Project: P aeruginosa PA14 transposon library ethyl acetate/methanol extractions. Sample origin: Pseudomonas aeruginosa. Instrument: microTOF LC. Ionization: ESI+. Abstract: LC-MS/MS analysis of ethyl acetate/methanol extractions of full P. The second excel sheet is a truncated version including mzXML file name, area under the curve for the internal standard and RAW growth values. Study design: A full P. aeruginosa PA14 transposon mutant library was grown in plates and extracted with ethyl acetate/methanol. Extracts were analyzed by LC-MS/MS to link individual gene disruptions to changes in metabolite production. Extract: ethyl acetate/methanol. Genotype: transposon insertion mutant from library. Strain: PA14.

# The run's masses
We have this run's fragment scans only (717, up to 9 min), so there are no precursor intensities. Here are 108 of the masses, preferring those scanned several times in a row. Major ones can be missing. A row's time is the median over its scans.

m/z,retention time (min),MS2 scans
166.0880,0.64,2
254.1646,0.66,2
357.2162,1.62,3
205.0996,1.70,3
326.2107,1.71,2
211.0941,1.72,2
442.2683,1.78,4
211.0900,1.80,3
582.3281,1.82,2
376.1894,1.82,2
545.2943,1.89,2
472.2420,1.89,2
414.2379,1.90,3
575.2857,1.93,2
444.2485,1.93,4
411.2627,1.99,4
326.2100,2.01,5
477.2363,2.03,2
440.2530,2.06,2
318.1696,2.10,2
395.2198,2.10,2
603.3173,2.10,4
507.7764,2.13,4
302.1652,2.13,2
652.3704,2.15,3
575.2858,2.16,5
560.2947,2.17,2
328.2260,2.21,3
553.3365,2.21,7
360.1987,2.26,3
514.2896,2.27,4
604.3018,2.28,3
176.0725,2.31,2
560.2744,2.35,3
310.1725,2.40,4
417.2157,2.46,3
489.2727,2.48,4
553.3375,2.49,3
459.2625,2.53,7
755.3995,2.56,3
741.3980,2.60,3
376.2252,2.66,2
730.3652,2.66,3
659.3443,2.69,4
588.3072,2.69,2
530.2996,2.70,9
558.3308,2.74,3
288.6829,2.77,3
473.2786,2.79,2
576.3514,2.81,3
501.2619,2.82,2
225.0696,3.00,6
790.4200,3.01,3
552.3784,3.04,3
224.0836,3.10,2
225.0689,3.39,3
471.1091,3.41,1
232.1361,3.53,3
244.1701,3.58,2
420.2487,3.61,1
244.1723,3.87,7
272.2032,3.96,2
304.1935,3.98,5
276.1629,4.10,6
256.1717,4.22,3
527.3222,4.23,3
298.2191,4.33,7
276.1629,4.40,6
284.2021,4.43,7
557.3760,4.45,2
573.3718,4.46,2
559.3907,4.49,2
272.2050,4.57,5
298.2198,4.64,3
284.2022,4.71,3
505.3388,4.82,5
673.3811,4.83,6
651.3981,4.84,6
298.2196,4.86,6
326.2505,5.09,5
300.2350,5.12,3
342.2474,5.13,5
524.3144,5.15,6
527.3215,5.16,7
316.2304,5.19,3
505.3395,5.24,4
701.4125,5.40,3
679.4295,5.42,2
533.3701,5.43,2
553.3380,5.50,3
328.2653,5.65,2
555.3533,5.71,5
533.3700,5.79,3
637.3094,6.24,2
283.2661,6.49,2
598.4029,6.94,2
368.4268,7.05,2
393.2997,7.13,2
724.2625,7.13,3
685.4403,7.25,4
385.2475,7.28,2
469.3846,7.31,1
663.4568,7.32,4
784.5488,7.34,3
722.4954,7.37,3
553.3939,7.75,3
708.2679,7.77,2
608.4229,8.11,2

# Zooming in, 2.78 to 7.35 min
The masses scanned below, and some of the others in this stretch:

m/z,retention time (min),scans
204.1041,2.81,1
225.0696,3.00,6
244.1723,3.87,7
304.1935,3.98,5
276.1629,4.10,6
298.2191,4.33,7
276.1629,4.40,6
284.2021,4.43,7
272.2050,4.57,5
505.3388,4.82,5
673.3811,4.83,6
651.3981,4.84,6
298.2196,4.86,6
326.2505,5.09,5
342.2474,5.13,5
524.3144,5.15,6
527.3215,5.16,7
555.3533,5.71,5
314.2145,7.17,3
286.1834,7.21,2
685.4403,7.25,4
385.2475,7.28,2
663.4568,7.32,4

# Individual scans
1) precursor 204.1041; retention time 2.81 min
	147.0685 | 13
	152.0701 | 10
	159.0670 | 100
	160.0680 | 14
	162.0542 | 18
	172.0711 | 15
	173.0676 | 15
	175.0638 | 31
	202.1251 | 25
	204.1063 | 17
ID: Likely formula C12H13NO2 ([M+H]+, ion C12H14NO2+). Estimated probability 0.72.
Peak assignments:
  162.0542 C9H8NO2+
  152.0701 C8H10NO2+
Candidates for C12H13NO2 [M+H]+, with the chance of each:
  1-hydroxy-2-propylquinolin-4-one, CCCc1cc(=O)c2ccccc2n1O (0.12)
  none of these (0.88)

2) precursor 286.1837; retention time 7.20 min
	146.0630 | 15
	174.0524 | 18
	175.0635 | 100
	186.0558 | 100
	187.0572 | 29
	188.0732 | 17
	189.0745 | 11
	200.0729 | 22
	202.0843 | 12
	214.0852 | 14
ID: Tentative composition C18H24NO2+. This scan alone may not settle the call. Estimated probability 0.51.
Peak assignments:
  214.0852 C13H12NO2+
  202.0843 C12H12NO2+
  200.0729 C12H10NO2+
  186.0558 C11H8NO2+
Candidates for C18H23NO2 [M+H]+, with the chance of each:
  1-hydroxy-2-(non-1-en-1-yl)quinolin-4-one, CCCCCCCC=Cc1cc(=O)c2ccccc2n1O (0.14)
  CCCCCCCC=Cc1[nH]c2ccccc2c(=O)c1O (in silico) (0.05)
  none of these (0.81)

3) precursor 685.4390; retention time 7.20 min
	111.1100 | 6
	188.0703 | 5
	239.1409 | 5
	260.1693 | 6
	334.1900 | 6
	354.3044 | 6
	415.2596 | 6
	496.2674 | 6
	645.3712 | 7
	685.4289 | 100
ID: Tentative composition C42H63NaO4P+. This ion alone may not settle the call.

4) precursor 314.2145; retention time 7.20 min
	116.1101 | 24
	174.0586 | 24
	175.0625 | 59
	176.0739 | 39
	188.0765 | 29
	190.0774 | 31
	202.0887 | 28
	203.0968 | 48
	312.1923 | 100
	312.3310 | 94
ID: Tentative composition C20H28NO2+. This scan alone may not settle the call. Much of the strong signal is not assigned to this ion.

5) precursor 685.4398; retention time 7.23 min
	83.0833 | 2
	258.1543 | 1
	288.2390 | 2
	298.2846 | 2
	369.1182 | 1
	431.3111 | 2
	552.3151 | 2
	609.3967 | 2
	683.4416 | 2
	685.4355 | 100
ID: Tentative composition C42H63NaO4P+. This ion alone may not settle the call.

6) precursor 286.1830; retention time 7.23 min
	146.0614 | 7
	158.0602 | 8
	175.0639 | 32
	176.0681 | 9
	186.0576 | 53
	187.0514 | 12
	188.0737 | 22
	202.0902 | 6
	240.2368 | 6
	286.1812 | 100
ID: Reads as calcium adduct ion (CaC15H29NNa+). Estimated probability 0.79.

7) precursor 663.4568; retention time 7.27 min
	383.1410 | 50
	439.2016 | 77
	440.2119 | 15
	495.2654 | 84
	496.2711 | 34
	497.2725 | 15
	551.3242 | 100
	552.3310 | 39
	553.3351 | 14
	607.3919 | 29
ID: [M+H]+ of C42H63O4P, probably Tris(2,4-di-tert-butylphenyl)phosphate, CC(C)(C)c1ccc(OP(=O)(Oc2ccc(C(C)(C)C)cc2C(C)(C)C)Oc2ccc(C(C)(C)C)cc2C(C)(C)C)c(C(C)(C)C)c1. Estimated probability 0.85.
Peak assignments:
  607.3919 C38H56O4P+
  551.3242 C34H48O4P+
  495.2654 C30H40O4P+
  439.2016 C26H32O4P+
  383.1410 C22H24O4P+
Candidates for C42H63O4P [M+H]+, with the chance of each:
  Tris(2,4-di-tert-butylphenyl)phosphate, CC(C)(C)c1ccc(OP(=O)(Oc2ccc(C(C)(C)C)cc2C(C)(C)C)Oc2ccc(C(C)(C)C)cc2C(C)(C)C)c(C(C)(C)C)c1 (0.85)
  none of these (0.15)

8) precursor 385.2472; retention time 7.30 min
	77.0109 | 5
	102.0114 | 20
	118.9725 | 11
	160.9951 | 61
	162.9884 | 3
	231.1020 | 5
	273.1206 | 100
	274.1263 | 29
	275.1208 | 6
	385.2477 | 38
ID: Likely formula C19H36N4S2 ([M+H]+, ion C19H37N4S2+). Estimated probability 0.82.
Peak assignments:
  385.2477 C19H37N4S2+ (precursor)
  273.1206 C11H21N4S2+
  118.9725 C2H3N2S2+
Candidates for C19H36N4S2 [M+H]+, with the chance of each:
  4,6-bis(octylsulfanyl)-1,3,5-triazin-2-amine, CCCCCCCCSc1nc(N)nc(SCCCCCCCC)n1 (0.23)
  6-(dioctylamino)-1H-1,3,5-triazine-2,4-dithione, CCCCCCCCN(CCCCCCCC)c1nc(=S)[nH]c(=S)[nH]1 (0.09)
  CCCCC(CC)CSc1nc(N)nc(SCC(CC)CCCC)n1 (in silico) (0.07)
  6-[bis(2-ethylhexyl)amino]-1H-1,3,5-triazine-2,4-dithione, CCCCC(CC)CN(CC(CC)CCCC)c1nc(=S)[nH]c(=S)[nH]1 (0.03)
  none of these (0.58)

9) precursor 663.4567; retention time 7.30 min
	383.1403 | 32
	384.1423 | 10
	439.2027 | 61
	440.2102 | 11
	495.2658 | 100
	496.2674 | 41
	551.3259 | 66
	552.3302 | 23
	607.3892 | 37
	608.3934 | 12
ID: [M+H]+ of C42H63O4P, probably Tris(2,4-di-tert-butylphenyl)phosphate, CC(C)(C)c1ccc(OP(=O)(Oc2ccc(C(C)(C)C)cc2C(C)(C)C)Oc2ccc(C(C)(C)C)cc2C(C)(C)C)c(C(C)(C)C)c1. Estimated probability 0.83. Class: Organic phosphoric acids and derivatives.
Peak assignments:
  607.3892 C38H56O4P+
  551.3259 C34H48O4P+
  495.2658 C30H40O4P+
  439.2027 C26H32O4P+
  383.1403 C22H24O4P+
Candidates for C42H63O4P [M+H]+, with the chance of each:
  Tris(2,4-di-tert-butylphenyl)phosphate, CC(C)(C)c1ccc(OP(=O)(Oc2ccc(C(C)(C)C)cc2C(C)(C)C)Oc2ccc(C(C)(C)C)cc2C(C)(C)C)c(C(C)(C)C)c1 (0.83)
  none of these (0.17)

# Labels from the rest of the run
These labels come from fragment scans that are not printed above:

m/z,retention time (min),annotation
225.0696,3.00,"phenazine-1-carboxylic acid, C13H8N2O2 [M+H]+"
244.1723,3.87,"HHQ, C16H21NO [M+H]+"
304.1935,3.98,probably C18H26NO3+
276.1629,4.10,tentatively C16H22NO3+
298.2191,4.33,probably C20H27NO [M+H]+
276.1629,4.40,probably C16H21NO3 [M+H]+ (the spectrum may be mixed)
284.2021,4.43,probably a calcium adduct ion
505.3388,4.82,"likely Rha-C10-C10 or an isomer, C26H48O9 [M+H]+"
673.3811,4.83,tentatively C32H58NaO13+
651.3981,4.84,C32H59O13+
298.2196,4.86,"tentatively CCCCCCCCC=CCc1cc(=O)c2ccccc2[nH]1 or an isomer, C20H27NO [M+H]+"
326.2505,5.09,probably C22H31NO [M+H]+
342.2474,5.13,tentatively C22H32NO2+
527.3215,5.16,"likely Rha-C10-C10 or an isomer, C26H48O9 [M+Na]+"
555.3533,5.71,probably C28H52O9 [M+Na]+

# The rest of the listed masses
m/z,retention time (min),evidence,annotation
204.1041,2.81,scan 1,probably C12H13NO2 [M+H]+
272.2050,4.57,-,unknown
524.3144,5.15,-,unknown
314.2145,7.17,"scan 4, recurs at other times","tentatively C20H28NO2+ (the spectrum may be mixed) (perhaps background, or a peak's tail)"
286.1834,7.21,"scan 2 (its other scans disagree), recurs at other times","tentatively C18H24NO2+ (perhaps background, or a peak's tail)"
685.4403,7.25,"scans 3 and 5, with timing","probably [M+Na]+ of the molecule that gives 663.4568 (likely Tris(2,4-di-tert-butylphenyl)phosphate), usually a lab contaminant"
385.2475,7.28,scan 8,probably C19H36N4S2 [M+H]+
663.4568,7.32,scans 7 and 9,"likely Tris(2,4-di-tert-butylphenyl)phosphate, C42H63O4P [M+H]+, usually a lab contaminant"

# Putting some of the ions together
- At 7.32 min, 2 masses probably come from one molecule, likely Tris(2,4-di-tert-butylphenyl)phosphate (C42H63O4P), usually a lab contaminant: 663.4568 [M+H]+ and 685.4403 [M+Na]+.